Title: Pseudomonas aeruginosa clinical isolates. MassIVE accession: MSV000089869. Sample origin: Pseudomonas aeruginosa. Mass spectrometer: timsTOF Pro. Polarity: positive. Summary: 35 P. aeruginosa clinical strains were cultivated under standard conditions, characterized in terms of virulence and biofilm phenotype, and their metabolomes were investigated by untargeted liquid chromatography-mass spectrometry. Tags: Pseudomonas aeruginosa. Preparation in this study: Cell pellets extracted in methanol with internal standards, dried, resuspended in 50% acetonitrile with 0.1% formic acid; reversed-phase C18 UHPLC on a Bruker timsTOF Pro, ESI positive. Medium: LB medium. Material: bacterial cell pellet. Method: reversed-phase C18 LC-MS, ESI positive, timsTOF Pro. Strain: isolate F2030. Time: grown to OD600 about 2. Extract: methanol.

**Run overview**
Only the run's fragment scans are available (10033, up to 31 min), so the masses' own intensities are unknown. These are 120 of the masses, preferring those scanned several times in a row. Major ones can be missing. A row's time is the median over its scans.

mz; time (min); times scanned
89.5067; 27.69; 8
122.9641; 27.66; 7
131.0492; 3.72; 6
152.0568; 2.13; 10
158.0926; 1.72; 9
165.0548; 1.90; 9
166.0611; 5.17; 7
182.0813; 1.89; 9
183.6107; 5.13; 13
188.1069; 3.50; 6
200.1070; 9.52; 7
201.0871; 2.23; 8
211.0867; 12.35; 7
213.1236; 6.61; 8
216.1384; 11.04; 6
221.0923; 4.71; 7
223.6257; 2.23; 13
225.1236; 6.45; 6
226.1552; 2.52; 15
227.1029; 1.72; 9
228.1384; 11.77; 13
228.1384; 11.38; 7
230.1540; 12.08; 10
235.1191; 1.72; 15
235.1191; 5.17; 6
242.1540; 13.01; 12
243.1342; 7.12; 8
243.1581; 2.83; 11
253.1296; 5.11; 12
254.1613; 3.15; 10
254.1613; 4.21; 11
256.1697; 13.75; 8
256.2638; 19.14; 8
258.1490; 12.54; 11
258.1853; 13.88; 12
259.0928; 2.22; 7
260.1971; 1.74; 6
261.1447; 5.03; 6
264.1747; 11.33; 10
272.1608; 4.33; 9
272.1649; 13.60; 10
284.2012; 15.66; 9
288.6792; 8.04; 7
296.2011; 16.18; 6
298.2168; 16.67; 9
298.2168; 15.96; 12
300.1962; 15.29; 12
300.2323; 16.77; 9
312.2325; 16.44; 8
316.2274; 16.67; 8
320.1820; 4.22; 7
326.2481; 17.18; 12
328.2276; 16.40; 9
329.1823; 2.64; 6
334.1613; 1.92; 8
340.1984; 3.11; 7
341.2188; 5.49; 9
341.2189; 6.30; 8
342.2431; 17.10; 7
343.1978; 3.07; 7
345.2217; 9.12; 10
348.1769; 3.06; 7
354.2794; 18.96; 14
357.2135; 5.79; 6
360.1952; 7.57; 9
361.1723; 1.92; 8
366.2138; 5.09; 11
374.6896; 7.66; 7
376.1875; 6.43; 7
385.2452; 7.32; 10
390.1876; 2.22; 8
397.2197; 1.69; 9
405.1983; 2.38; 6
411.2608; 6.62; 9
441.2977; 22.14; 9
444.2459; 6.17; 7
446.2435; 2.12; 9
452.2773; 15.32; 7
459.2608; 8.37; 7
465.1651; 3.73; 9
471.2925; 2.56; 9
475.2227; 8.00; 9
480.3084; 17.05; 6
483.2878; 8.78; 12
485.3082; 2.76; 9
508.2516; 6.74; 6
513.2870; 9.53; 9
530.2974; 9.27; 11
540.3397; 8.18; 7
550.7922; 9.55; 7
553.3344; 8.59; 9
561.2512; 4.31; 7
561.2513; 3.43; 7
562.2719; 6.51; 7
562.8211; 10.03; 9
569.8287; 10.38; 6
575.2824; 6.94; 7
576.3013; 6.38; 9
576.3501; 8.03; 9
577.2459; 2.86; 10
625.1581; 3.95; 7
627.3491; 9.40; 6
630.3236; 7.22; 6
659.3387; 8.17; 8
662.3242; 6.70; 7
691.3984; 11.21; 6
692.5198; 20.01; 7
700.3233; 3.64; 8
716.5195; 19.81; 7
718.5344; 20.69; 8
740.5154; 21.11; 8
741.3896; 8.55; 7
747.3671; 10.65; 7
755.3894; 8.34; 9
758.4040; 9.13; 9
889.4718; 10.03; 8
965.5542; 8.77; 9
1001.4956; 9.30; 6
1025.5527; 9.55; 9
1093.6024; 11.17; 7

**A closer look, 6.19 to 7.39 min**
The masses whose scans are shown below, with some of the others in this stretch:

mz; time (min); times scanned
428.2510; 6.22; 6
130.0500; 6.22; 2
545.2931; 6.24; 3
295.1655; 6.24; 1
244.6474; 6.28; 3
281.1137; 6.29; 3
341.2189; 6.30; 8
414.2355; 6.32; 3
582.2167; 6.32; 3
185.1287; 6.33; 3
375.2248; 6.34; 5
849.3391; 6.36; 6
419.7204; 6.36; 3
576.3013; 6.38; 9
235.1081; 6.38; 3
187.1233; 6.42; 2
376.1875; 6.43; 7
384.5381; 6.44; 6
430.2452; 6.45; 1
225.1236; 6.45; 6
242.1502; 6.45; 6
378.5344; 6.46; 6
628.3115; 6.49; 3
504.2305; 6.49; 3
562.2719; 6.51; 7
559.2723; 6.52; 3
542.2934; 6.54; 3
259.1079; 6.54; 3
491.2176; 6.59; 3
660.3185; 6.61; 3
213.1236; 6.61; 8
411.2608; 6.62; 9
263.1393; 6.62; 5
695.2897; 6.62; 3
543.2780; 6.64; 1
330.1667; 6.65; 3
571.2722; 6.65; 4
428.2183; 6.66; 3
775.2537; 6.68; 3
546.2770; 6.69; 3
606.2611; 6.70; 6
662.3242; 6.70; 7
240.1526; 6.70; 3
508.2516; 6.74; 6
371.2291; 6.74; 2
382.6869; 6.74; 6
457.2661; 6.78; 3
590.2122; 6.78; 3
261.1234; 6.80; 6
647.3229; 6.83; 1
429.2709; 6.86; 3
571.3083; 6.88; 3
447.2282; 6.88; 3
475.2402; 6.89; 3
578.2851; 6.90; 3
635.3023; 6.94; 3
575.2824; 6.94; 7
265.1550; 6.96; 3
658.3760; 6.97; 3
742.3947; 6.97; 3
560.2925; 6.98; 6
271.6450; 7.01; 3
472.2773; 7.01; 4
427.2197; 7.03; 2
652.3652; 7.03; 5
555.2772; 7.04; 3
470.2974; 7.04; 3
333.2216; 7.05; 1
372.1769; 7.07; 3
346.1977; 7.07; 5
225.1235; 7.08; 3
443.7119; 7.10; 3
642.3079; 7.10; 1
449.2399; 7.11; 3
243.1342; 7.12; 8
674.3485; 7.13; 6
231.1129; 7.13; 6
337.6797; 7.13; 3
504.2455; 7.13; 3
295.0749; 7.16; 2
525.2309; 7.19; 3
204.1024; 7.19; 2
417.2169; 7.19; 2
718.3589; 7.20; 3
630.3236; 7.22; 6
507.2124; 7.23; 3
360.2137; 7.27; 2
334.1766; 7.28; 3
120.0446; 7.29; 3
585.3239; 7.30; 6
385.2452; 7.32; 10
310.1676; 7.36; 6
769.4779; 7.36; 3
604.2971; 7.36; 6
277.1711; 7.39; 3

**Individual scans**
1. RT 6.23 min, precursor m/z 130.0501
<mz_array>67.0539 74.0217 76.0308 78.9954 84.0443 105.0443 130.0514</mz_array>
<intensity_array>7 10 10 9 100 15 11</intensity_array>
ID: Composition C5H8NO3+; not identified further. May be an in-source fragment. Estimated probability 1.00.
Peak formulas, by exact mass: 130.0514 C5H8NO3+ (precursor) | 84.0443 C4H6NO+ (loss of CH2O2)

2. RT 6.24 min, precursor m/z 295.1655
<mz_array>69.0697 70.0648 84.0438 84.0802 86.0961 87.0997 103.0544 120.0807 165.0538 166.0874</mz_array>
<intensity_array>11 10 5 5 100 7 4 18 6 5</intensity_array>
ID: Ion C15H23N2O4+, likely [M+H]+ of C15H22N2O4; structure open. Estimated probability 0.97. Likely class: Carboxylic acids and derivatives.
Structure candidates for C15H22N2O4 [M+H]+, most likely first: Ile-Tyr, CCC(C)C(N)C(=O)NC(Cc1ccc(O)cc1)C(=O)O 0.27 | H-Leu-Tyr-OH, CC(C)CC(N)C(=O)NC(Cc1ccc(O)cc1)C(=O)O 0.11 | something else 0.62
Peak formulas, by exact mass: 166.0874 C9H12NO2+ | 165.0538 C9H9O3+ | 120.0807 C8H10N+ | 103.0544 C8H7+ | 86.0961 C5H12N+ | 84.0802 C5H10N+ | 84.0438 C4H6NO+ | 70.0648 C4H8N+ | 69.0697 C5H9+

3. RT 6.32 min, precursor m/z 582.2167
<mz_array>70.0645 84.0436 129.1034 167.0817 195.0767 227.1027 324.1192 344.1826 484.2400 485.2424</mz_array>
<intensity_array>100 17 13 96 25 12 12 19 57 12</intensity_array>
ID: Ion C21H37N5O12P+, likely [M+H]+ of C21H36N5O12P; structure open. Estimated probability 0.95.
Peak formulas, by exact mass: 484.2400 C21H34N5O8+ (loss of H3PO4) | 324.1192 C14H18N3O6+ | 227.1027 C10H15N2O4+ | 195.0767 C9H11N2O3+ | 167.0817 C8H11N2O2+ | 84.0436 C4H6NO+ | 70.0645 C4H8N+

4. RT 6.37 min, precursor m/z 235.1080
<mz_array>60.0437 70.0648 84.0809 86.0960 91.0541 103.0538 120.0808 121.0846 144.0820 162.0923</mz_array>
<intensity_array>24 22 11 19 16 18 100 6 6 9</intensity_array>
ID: Ion C12H15N2O3+, likely [M+H]+ of C12H14N2O3; structure open. Estimated probability 0.99. Likely class: Carboxylic acids and derivatives.
Structure candidates for C12H14N2O3 [M+H]+, most likely first: CYCLO(-PHE-SER), O=C1NC(Cc2ccccc2)C(=O)NC1CO 0.38 | something else 0.62
Peak formulas, by exact mass: 162.0923 C10H12NO+ (loss of C2H3NO2) | 120.0808 C8H10N+ | 103.0538 C8H7+ | 91.0541 C7H7+ | 84.0809 C5H10N+ | 70.0648 C4H8N+ | 60.0437 C2H6NO+

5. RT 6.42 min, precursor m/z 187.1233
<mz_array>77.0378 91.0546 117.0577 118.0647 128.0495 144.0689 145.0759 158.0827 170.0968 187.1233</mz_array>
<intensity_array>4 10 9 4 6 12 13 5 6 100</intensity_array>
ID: Ion C12H15N2+, likely [M+H]+ of C12H14N2; structure open. Estimated probability 0.83.
Peak formulas, by exact mass: 187.1233 C12H15N2+ (precursor) | 170.0968 C12H12N+ (loss of NH3) | 145.0759 C9H9N2+ (loss of C3H6) | 144.0689 C9H8N2+• | 128.0495 C9H6N+ (loss of C3H9N) | 118.0647 C8H8N+ (loss of C4H7N) | 117.0577 C8H7N+• | 91.0546 C7H7+ (loss of C5H8N2) | 77.0378 C6H5+

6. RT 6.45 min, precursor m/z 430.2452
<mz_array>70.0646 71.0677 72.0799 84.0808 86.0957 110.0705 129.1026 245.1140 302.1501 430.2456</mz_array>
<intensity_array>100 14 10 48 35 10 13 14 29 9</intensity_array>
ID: Tentatively NCCCCC(N)C(=O)N1CCCC1C(=O)NC(Cc1c[nH]c2ccccc12)C(=O)O or a related isomer (C22H31N5O4, [M+H]+). Estimated probability 0.64. Likely class: Carboxylic acids and derivatives.
Peak formulas, by exact mass: 430.2456 C22H32N5O4+ (precursor) | 302.1501 C16H20N3O3+ | 129.1026 C6H13N2O+ | 110.0705 C5H8N3+ | 86.0957 C5H12N+ | 84.0808 C5H10N+ | 72.0799 C4H10N+ | 70.0646 C4H8N+

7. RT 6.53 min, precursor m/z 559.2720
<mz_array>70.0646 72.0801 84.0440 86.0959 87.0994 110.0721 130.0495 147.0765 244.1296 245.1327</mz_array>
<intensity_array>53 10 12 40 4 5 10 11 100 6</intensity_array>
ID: Composition C23H39N6O10+; not identified further. Estimated probability 0.98. Likely class: Polypeptides.
Peak formulas, by exact mass: 244.1296 C10H18N3O4+ | 147.0765 C5H11N2O3+ | 130.0495 C5H8NO3+ | 110.0721 C5H8N3+ | 86.0959 C5H12N+ | 84.0440 C4H6NO+ | 72.0801 C4H10N+ | 70.0646 C4H8N+

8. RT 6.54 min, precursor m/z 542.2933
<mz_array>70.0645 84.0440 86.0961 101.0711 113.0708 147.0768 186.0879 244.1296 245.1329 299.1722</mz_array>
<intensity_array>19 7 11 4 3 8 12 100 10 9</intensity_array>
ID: Ion C23H40N7O8+, likely [M+H]+ of C23H39N7O8; structure open. Estimated probability 0.98. Likely class: Polypeptides.
Structure candidates for C23H39N7O8 [M+H]+, most likely first: CC(C)CC(NC(=O)CNC(=O)C(N)CCC(N)=O)C(=O)N1CCCC1C(=O)NC(CCC(N)=O)C(=O)O (in silico) 0.10 | CCC(C)C(NC(=O)CNC(=O)C(N)CCC(N)=O)C(=O)N1CCCC1C(=O)NC(CCC(N)=O)C(=O)O (in silico) 0.03 | something else 0.87
Peak formulas, by exact mass: 299.1722 C13H23N4O4+ | 244.1296 C10H18N3O4+ | 186.0879 C7H12N3O3+ | 147.0768 C5H11N2O3+ | 86.0961 C5H12N+ | 84.0440 C4H6NO+ | 70.0645 C4H8N+

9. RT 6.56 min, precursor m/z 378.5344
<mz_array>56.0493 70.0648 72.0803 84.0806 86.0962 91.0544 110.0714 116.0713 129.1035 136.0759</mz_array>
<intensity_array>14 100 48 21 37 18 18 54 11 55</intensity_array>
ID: Low-mass fragments fit 136.0759 C8H10NO+, 110.0714 C5H8N3+, 91.0544 C7H7+, 86.0962 C5H12N+, 84.0806 C5H10N+, 72.0803 C4H10N+, 70.0648 C4H8N+, 56.0493 C3H6N+.

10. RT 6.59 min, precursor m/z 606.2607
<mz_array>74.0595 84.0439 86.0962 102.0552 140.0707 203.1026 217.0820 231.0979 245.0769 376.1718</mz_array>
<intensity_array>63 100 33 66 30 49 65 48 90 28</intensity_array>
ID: Ion C24H40N5O13+, likely [M+H]+ of C24H39N5O13; structure open. Estimated probability 0.93.
Peak formulas, by exact mass: 376.1718 C15H26N3O8+ | 245.0769 C9H13N2O6+ | 231.0979 C9H15N2O5+ | 217.0820 C8H13N2O5+ | 203.1026 C8H15N2O4+ | 140.0707 C7H10NO2+ | 102.0552 C4H8NO2+ | 86.0962 C5H12N+ | 84.0439 C4H6NO+ | 74.0595 C3H8NO+

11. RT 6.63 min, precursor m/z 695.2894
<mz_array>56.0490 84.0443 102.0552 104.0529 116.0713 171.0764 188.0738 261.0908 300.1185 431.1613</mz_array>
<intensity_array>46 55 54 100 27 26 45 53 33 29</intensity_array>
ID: Low-mass fragments fit 171.0764 C7H11N2O3+, 116.0713 C5H10NO2+, 102.0552 C4H8NO2+, 84.0443 C4H6NO+, 56.0490 C3H6N+.

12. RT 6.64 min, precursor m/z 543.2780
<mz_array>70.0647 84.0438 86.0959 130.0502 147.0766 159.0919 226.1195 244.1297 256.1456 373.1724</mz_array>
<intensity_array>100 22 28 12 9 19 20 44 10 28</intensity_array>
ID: Ion C23H39N6O9+, likely [M+H]+ of C23H38N6O9; structure open. Estimated probability 0.94.
Structure candidates for C23H38N6O9 [M+H]+, most likely first: CCC(C)C(NC(=O)CN)C(=O)N1CCCC1C(=O)NC(CCC(N)=O)C(=O)NC(CCC(=O)O)C(=O)O (in silico) 0.10 | CC(C)CC(NC(=O)CN)C(=O)N1CCCC1C(=O)NC(CCC(N)=O)C(=O)NC(CCC(=O)O)C(=O)O (in silico) 0.07 | something else 0.83
Peak formulas, by exact mass: 373.1724 C15H25N4O7+ | 244.1297 C10H18N3O4+ | 226.1195 C10H16N3O3+ | 159.0919 C10H11N2+ | 147.0766 C5H11N2O3+ | 130.0502 C5H8NO3+ | 86.0959 C5H12N+ | 84.0438 C4H6NO+ | 70.0647 C4H8N+

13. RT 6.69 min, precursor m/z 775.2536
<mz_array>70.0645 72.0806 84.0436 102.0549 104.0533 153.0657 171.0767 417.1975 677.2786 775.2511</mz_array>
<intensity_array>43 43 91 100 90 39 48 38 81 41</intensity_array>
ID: Neutral losses: H3PO4 to 677.2786. Low-mass fragments fit 171.0767 C7H11N2O3+, 153.0657 C7H9N2O2+, 102.0549 C4H8NO2+, 72.0806 C4H10N+.

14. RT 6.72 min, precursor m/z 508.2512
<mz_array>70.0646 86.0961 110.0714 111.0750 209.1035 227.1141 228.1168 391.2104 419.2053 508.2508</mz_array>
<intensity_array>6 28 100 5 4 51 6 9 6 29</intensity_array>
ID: Ion C22H34N7O7+, likely [M+H]+ of C22H33N7O7; structure open. Estimated probability 0.95. Likely class: Polypeptides.
Structure candidates for C22H33N7O7 [M+H]+, most likely first: CCC(C)C(NC(=O)CNC(=O)C1CCC(=O)N1)C(=O)NC(Cc1cnc[nH]1)C(=O)NC(C)C(=O)O (in silico) 0.21 | something else 0.79
Peak formulas, by exact mass: 508.2508 C22H34N7O7+ (precursor) | 227.1141 C9H15N4O3+ | 209.1035 C9H13N4O2+ | 110.0714 C5H8N3+ | 86.0961 C5H12N+ | 70.0646 C4H8N+

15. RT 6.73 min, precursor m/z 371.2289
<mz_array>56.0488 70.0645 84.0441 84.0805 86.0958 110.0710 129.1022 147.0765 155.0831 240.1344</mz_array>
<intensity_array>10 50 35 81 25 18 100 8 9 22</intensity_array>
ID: Composition C17H31N4O5+; not identified further. Estimated probability 1.00.
Structure candidates, most likely first: Glu-Lys-Leu, CC(C)CC(NC(=O)C(CCCCN)NC(=O)C(N)CCC(=O)O)C(=O)O as [M+H-H2O]+ 0.06 | CC(C)CC(NC(=O)C(CCCCN)NC(=O)C1CCC(=O)N1)C(=O)O as [M+H]+ (in silico) 0.04 | Glu-Lys-Ile, CCC(C)C(NC(=O)C(CCCCN)NC(=O)C(N)CCC(=O)O)C(=O)O as [M+H-H2O]+ 0.04 | something else 0.86
Peak formulas, by exact mass: 240.1344 C11H18N3O3+ | 147.0765 C5H11N2O3+ | 129.1022 C6H13N2O+ | 110.0710 C5H8N3+ | 86.0958 C5H12N+ | 84.0805 C5H10N+ | 84.0441 C4H6NO+ | 70.0645 C4H8N+ | 56.0488 C3H6N+

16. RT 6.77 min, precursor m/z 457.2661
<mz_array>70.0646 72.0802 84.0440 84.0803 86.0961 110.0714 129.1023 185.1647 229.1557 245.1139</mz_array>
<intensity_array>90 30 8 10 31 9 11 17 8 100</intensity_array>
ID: Composition C21H37N4O7+; not identified further. Estimated probability 0.99. Likely class: Polypeptides.
Peak formulas, by exact mass: 245.1139 C10H17N2O5+ | 229.1557 C11H21N2O3+ | 185.1647 C10H21N2O+ | 129.1023 C6H13N2O+ | 110.0714 C5H8N3+ | 86.0961 C5H12N+ | 84.0803 C5H10N+ | 84.0440 C4H6NO+ | 72.0802 C4H10N+ | 70.0646 C4H8N+

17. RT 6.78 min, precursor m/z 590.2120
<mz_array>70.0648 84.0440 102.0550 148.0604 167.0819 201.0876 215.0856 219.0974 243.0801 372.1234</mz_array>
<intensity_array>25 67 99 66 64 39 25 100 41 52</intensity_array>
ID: Ion C23H36N5O11S+, likely [M+H]+ of C23H35N5O11S; structure open. Estimated probability 0.95. Likely class: Polypeptides.
Structure candidates for C23H35N5O11S [M+H]+, most likely first: CSCCC(NC(=O)C1CCC(=O)N1)C(=O)NC(CCC(=O)O)C(=O)NC(C)C(=O)NC(CCC(=O)O)C(=O)O (in silico) 0.22 | something else 0.78
Peak formulas, by exact mass: 372.1234 C15H22N3O6S+ | 219.0974 C8H15N2O5+ | 201.0876 C8H13N2O4+ | 167.0819 C8H11N2O2+ | 148.0604 C5H10NO4+ | 102.0550 C4H8NO2+ | 84.0440 C4H6NO+ | 70.0648 C4H8N+

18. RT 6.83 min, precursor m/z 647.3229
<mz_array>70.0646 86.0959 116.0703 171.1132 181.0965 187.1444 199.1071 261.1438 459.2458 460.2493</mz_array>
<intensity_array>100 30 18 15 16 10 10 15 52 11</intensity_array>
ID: Ion C27H47N6O12+, likely [M+H]+ of C27H46N6O12; structure open. Estimated probability 0.95. Likely class: Polypeptides.
Peak formulas, by exact mass: 459.2458 C20H35N4O8+ | 261.1438 C11H21N2O5+ | 199.1071 C9H15N2O3+ | 187.1444 C9H19N2O2+ | 181.0965 C9H13N2O2+ | 171.1132 C8H15N2O2+ | 116.0703 C5H10NO2+ | 86.0959 C5H12N+ | 70.0646 C4H8N+

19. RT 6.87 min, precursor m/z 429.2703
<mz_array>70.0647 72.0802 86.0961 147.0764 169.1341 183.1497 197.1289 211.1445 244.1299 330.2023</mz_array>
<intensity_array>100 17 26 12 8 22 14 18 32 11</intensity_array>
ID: Ion C20H37N4O6+, likely [M+H]+ of C20H36N4O6; structure open. Estimated probability 0.94. Likely class: Polypeptides.
Structure candidates for C20H36N4O6 [M+H]+, most likely first: CCC(C)C(NC(=O)C1CCCN1C(=O)C(N)C(C)C)C(=O)NC(C(=O)O)C(C)O (in silico) 0.08 | CC(C)CC(NC(=O)C1CCCN1C(=O)C(N)C(C)C)C(=O)NC(C(=O)O)C(C)O (in silico) 0.04 | something else 0.88
Peak formulas, by exact mass: 330.2023 C15H28N3O5+ (loss of C5H9NO) | 244.1299 C10H18N3O4+ | 211.1445 C11H19N2O2+ | 197.1289 C10H17N2O2+ | 183.1497 C10H19N2O+ | 169.1341 C9H17N2O+ | 147.0764 C5H11N2O3+ | 86.0961 C5H12N+ | 72.0802 C4H10N+ | 70.0647 C4H8N+

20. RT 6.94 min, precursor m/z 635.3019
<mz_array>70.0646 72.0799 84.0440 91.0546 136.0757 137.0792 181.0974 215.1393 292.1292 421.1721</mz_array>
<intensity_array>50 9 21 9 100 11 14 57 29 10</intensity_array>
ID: Ion C29H43N6O10+, likely [M+H]+ of C29H42N6O10; structure open. Estimated probability 0.97. Likely class: Carboxylic acids and derivatives.
Structure candidates for C29H42N6O10 [M+H]+, most likely first: CC(C)C(NC(=O)C1CCCN1C(=O)C(CCC(=O)O)NC(=O)C(CCC(N)=O)NC(=O)C(N)Cc1ccc(O)cc1)C(=O)O (in silico) 0.23 | something else 0.77
Peak formulas, by exact mass: 421.1721 C19H25N4O7+ | 292.1292 C14H18N3O4+ | 215.1393 C10H19N2O3+ | 181.0974 C9H13N2O2+ | 136.0757 C8H10NO+ | 91.0546 C7H7+ | 84.0440 C4H6NO+ | 72.0799 C4H10N+ | 70.0646 C4H8N+

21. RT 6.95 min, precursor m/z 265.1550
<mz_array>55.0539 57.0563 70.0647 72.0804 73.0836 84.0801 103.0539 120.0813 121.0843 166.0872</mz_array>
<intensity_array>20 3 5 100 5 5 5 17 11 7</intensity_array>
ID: C14H20N2O3, seen as [M+H]+. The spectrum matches Valylphenylalanine, CC(C)C(N)C(=O)NC(Cc1ccccc1)C(=O)O (MSI level 2). Belongs to Organic acids and derivatives / Carboxylic acids and derivatives.
Peak formulas, by exact mass: 166.0872 C9H12NO2+ (piece *NC(Cc1ccccc1)C(=O)O) | 120.0813 C8H10N+ phenylalanine immonium | 84.0801 C5H10N+ | 72.0804 C4H10N+ valine immonium | 70.0647 C4H8N+ | 55.0539 C4H7+

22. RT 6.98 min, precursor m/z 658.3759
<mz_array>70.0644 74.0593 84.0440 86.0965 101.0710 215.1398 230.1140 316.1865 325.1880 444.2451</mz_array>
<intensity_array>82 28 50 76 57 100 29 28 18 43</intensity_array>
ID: Ion C29H52N7O10+, likely [M+H]+ of C29H51N7O10; structure open. Estimated probability 0.95. Likely class: Polypeptides.
Peak formulas, by exact mass: 444.2451 C19H34N5O7+ | 325.1880 C15H25N4O4+ | 316.1865 C14H26N3O5+ | 230.1140 C9H16N3O4+ | 215.1398 C10H19N2O3+ | 101.0710 C4H9N2O+ | 86.0965 C5H12N+ | 84.0440 C4H6NO+ | 74.0593 C3H8NO+ | 70.0644 C4H8N+

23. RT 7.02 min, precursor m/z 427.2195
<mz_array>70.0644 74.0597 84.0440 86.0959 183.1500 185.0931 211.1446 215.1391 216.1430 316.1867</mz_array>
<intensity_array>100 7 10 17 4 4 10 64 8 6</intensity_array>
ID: Ion C19H31N4O7+, likely [M+H]+ of C19H30N4O7; structure open. Estimated probability 0.95.
Peak formulas, by exact mass: 316.1867 C14H26N3O5+ | 215.1391 C10H19N2O3+ | 211.1446 C11H19N2O2+ | 185.0931 C8H13N2O3+ | 183.1500 C10H19N2O+ | 86.0959 C5H12N+ | 84.0440 C4H6NO+ | 74.0597 C3H8NO+ | 70.0644 C4H8N+

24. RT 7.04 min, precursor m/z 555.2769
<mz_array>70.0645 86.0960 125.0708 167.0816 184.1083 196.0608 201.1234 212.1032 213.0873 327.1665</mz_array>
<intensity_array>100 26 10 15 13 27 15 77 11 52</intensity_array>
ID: Ion C24H39N6O9+, likely [M+H]+ of C24H38N6O9; structure open. Estimated probability 0.99. Likely class: Polypeptides.
Structure candidates for C24H38N6O9 [M+H]+, most likely first: CCC(C)C(NC(=O)C(N)CC(=O)O)C(=O)N1CCCC1C(=O)NC(CC(N)=O)C(=O)N1CCCC1C(=O)O (in silico) 0.19 | something else 0.81
Peak formulas, by exact mass: 213.0873 C9H13N2O4+ | 212.1032 C9H14N3O3+ | 201.1234 C9H17N2O3+ | 196.0608 C9H10NO4+ | 184.1083 C8H14N3O2+ | 167.0816 C8H11N2O2+ | 125.0708 C6H9N2O+ | 86.0960 C5H12N+ | 70.0645 C4H8N+

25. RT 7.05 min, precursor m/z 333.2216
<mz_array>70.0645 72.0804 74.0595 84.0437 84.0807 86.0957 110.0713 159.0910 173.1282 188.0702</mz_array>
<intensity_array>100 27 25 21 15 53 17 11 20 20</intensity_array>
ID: Ion C15H30N3O5+, likely [M+H]+ of C15H29N3O5; structure open. What was isolated is the M+1 isotope of that ion. Estimated probability 0.70.

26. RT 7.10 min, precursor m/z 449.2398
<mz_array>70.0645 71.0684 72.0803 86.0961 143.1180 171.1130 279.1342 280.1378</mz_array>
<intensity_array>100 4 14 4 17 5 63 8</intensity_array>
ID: Ion C22H33N4O6+, likely [M+H]+ of C22H32N4O6; structure open. Estimated probability 0.97. Likely class: Polypeptides.
Structure candidates for C22H32N4O6 [M+H]+, most likely first: CCC(C)C(NC(=O)CN)C(=O)N1CCCC1C(=O)NC(Cc1ccc(O)cc1)C(=O)O (in silico) 0.09 | CC(C)CC(NC(=O)CN)C(=O)N1CCCC1C(=O)NC(Cc1ccc(O)cc1)C(=O)O (in silico) 0.03 | something else 0.88
Peak formulas, by exact mass: 279.1342 C14H19N2O4+ | 171.1130 C8H15N2O2+ | 143.1180 C7H15N2O+ | 72.0803 C4H10N+ | 70.0645 C4H8N+

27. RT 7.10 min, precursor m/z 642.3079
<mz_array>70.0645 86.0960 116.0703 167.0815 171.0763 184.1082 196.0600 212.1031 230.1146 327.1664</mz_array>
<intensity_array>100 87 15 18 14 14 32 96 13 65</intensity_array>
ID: Ion C27H44N7O11+, likely [M+H]+ of C27H43N7O11; structure open. Estimated probability 0.94. Likely class: Polypeptides.
Peak formulas, by exact mass: 212.1031 C9H14N3O3+ | 196.0600 C9H10NO4+ | 184.1082 C8H14N3O2+ | 171.0763 C7H11N2O3+ | 167.0815 C8H11N2O2+ | 116.0703 C5H10NO2+ | 86.0960 C5H12N+ | 70.0645 C4H8N+

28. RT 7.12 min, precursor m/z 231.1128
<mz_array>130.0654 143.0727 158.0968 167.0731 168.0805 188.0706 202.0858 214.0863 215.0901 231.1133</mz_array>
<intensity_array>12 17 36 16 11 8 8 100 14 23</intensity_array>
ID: Ion C13H15N2O2+, likely [M+H]+ of C13H14N2O2; structure open. Estimated probability 0.97.
Peak formulas, by exact mass: 231.1133 C13H15N2O2+ (precursor) | 214.0863 C13H12NO2+ (loss of NH3) | 202.0858 C12H12NO2+ (loss of CH3N) | 188.0706 C11H10NO2+ (loss of C2H5N) | 168.0805 C12H10N+ (loss of CH5NO2) | 167.0731 C12H9N+• | 158.0968 C11H12N+ (loss of C2H3NO2) | 143.0727 C10H9N+• | 130.0654 C9H8N+

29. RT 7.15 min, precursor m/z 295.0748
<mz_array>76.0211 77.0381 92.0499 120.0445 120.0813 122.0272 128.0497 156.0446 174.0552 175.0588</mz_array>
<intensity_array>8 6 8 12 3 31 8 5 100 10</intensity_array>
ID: Ion C13H15N2O4S+, likely [M+H]+ of C13H14N2O4S; structure open. Estimated probability 0.90.
Peak formulas, by exact mass: 174.0552 C10H8NO2+ | 156.0446 C10H6NO+ | 128.0497 C9H6N+ | 122.0272 C3H8NO2S+ | 120.0445 C7H6NO+ | 92.0499 C6H6N+ | 77.0381 C6H5+ | 76.0211 C2H6NS+

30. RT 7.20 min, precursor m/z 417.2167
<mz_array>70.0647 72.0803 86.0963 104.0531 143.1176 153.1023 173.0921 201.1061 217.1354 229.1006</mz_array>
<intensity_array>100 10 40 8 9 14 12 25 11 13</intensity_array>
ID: Ion C18H33N4O5S+, likely [M+H]+ of C18H32N4O5S; structure open. Estimated probability 0.99. Likely class: Polypeptides.
Structure candidates for C18H32N4O5S [M+H]+, most likely first: CCC(C)C(NC(=O)C(CCSC)NC(=O)C1CCCN1)C(=O)NCC(=O)O (in silico) 0.13 | CSCCC(NC(=O)C1CCCN1)C(=O)NC(CC(C)C)C(=O)NCC(=O)O (in silico) 0.03 | something else 0.84
Peak formulas, by exact mass: 201.1061 C9H17N2OS+ | 173.0921 C7H13N2O3+ | 153.1023 C8H13N2O+ | 143.1176 C7H15N2O+ | 104.0531 C4H10NS+ | 86.0963 C5H12N+ | 72.0803 C4H10N+ | 70.0647 C4H8N+

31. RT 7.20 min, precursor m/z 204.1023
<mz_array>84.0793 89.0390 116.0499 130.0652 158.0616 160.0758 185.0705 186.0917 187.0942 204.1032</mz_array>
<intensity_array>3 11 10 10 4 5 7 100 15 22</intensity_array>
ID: Ion C12H14NO2+, likely [M+H]+ of C12H13NO2; structure open. Estimated probability 0.96.
Peak formulas, by exact mass: 204.1032 C12H14NO2+ (precursor) | 186.0917 C12H12NO+ (loss of H2O) | 160.0758 C10H10NO+ (loss of C2H4O) | 130.0652 C9H8N+ (loss of C3H6O2) | 116.0499 C8H6N+ (loss of C4H8O2) | 89.0390 C7H5+

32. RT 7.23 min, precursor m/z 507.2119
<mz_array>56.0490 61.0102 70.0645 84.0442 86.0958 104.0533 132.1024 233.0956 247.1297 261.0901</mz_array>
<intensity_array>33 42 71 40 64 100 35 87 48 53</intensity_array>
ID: Ion C20H35N4O9S+, likely [M+H]+ of C20H34N4O9S; structure open. Estimated probability 1.00. Likely class: Polypeptides.
Structure candidates for C20H34N4O9S [M+H]+, most likely first: CCC(C)C(NC(=O)C(CC(=O)O)NC(=O)C(CCC(=O)O)NC(=O)C(N)CCSC)C(=O)O (in silico) 0.05 | CSCCC(N)C(=O)NC(CCC(=O)O)C(=O)NC(CC(=O)O)C(=O)NC(CC(C)C)C(=O)O (in silico) 0.05 | something else 0.90
Peak formulas, by exact mass: 261.0901 C10H17N2O4S+ | 247.1297 C10H19N2O5+ | 132.1024 C6H14NO2+ | 104.0533 C4H10NS+ | 86.0958 C5H12N+ | 84.0442 C4H6NO+ | 70.0645 C4H8N+ | 61.0102 C2H5S+ | 56.0490 C3H6N+

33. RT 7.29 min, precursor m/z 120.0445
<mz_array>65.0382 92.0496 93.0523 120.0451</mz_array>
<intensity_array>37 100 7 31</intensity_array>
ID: Composition C7H6NO+; not identified further. Estimated probability 1.00.
Peak formulas, by exact mass: 120.0451 C7H6NO+ (precursor) | 92.0496 C6H6N+ (loss of CO) | 65.0382 C5H5+ (loss of C2HNO)

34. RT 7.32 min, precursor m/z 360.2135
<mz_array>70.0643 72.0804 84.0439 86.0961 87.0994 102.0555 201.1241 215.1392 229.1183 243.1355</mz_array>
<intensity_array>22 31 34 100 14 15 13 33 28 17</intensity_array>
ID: Ion C16H30N3O6+, likely [M+H]+ of C16H29N3O6; structure open. Estimated probability 0.98.
Structure candidates for C16H29N3O6 [M+H]+, most likely first: Ile-Glu-Val, CCC(C)C(N)C(=O)NC(CCC(=O)O)C(=O)NC(C(=O)O)C(C)C 0.43 | Leu-Glu-Val, CC(C)CC(N)C(=O)NC(CCC(=O)O)C(=O)NC(C(=O)O)C(C)C 0.09 | something else 0.48
Peak formulas, by exact mass: 229.1183 C10H17N2O4+ | 215.1392 C10H19N2O3+ | 201.1241 C9H17N2O3+ | 102.0555 C4H8NO2+ | 86.0961 C5H12N+ | 84.0439 C4H6NO+ | 72.0804 C4H10N+ | 70.0643 C4H8N+

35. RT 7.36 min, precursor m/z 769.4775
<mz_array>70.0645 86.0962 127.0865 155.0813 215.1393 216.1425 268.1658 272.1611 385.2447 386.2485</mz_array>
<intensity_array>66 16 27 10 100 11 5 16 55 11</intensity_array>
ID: Composition C36H65N8O10+; not identified further. Estimated probability 0.99. Likely class: Polypeptides.
Peak formulas, by exact mass: 268.1658 C13H22N3O3+ | 215.1393 C10H19N2O3+ | 155.0813 C7H11N2O2+ | 127.0865 C6H11N2O+ | 86.0962 C5H12N+ | 70.0645 C4H8N+

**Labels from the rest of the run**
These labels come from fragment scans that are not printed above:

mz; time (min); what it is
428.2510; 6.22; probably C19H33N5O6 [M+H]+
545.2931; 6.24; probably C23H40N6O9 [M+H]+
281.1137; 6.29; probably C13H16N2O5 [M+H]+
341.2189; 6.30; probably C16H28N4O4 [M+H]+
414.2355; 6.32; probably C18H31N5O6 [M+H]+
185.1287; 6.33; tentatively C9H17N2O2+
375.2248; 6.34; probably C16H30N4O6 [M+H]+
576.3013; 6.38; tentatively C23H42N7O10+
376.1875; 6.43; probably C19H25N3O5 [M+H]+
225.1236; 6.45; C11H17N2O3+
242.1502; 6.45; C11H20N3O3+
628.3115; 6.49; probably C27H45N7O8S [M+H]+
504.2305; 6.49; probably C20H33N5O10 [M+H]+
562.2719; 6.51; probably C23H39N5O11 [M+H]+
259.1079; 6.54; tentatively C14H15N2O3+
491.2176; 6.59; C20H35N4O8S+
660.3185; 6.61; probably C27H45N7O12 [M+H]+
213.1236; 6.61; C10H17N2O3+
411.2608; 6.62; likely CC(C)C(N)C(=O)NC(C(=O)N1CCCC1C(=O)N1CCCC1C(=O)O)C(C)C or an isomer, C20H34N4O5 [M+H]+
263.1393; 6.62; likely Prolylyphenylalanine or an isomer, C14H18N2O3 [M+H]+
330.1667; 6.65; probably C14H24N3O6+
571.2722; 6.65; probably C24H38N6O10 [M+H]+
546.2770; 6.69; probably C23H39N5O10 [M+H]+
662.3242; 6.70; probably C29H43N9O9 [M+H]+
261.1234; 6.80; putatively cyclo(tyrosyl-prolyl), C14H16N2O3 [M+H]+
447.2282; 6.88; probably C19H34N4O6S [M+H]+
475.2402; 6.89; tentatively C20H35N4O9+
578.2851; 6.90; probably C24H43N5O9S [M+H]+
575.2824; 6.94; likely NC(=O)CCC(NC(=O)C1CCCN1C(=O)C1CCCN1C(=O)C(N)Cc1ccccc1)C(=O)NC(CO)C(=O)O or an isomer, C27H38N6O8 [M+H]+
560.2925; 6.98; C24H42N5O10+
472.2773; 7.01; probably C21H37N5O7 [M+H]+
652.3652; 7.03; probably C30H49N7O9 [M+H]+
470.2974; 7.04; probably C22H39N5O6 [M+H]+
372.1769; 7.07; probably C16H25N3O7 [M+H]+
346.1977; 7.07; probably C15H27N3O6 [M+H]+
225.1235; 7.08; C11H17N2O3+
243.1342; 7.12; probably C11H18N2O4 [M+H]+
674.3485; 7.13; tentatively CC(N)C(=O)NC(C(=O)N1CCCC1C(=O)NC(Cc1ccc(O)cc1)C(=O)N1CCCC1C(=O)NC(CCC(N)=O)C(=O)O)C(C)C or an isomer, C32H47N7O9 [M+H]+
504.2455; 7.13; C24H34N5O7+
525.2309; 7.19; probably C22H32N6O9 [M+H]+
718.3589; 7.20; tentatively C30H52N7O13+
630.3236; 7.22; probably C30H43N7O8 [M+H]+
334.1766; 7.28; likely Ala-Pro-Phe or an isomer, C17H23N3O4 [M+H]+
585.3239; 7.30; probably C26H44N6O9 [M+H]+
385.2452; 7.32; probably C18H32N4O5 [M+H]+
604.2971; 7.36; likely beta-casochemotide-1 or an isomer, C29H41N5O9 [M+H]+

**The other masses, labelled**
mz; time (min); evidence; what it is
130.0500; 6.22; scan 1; C5H8NO3+
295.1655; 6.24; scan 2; probably C15H22N2O4 [M+H]+
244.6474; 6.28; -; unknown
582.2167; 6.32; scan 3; probably C21H36N5O12P [M+H]+
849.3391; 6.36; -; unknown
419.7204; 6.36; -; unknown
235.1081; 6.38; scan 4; probably C12H14N2O3 [M+H]+
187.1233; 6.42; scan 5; probably C12H14N2 [M+H]+
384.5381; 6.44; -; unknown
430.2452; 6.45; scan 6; tentatively NCCCCC(N)C(=O)N1CCCC1C(=O)NC(Cc1c[nH]c2ccccc12)C(=O)O or an isomer, C22H31N5O4 [M+H]+
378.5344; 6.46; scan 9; unknown
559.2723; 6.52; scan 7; C23H39N6O10+
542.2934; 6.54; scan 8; probably C23H39N7O8 [M+H]+
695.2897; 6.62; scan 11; unknown
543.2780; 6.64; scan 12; probably C23H38N6O9 [M+H]+
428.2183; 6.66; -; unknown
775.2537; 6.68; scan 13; unknown
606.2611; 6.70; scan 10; probably C24H39N5O13 [M+H]+
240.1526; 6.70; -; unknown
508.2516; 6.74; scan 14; probably C22H33N7O7 [M+H]+
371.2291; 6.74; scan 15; C17H31N4O5+
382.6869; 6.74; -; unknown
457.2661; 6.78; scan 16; C21H37N4O7+
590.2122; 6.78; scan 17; probably C23H35N5O11S [M+H]+
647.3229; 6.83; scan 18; probably C27H46N6O12 [M+H]+
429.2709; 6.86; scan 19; probably C20H36N4O6 [M+H]+
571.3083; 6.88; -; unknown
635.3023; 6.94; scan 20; probably C29H42N6O10 [M+H]+
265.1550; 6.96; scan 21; putatively Valylphenylalanine, C14H20N2O3 [M+H]+
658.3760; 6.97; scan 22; probably C29H51N7O10 [M+H]+
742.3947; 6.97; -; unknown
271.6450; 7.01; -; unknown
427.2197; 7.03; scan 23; probably C19H30N4O7 [M+H]+
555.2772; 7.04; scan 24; probably C24H38N6O9 [M+H]+
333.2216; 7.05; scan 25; perhaps an isotope peak of C15H30N3O5+
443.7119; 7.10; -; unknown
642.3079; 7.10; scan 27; probably C27H43N7O11 [M+H]+
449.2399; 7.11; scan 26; probably C22H32N4O6 [M+H]+
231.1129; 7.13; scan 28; probably C13H14N2O2 [M+H]+
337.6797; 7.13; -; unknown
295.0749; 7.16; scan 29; probably C13H14N2O4S [M+H]+
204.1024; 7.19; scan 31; probably C12H13NO2 [M+H]+
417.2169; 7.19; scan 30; probably C18H32N4O5S [M+H]+
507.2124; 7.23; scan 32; probably C20H34N4O9S [M+H]+
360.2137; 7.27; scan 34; probably C16H29N3O6 [M+H]+
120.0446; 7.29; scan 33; C7H6NO+
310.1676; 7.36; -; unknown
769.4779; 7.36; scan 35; C36H65N8O10+
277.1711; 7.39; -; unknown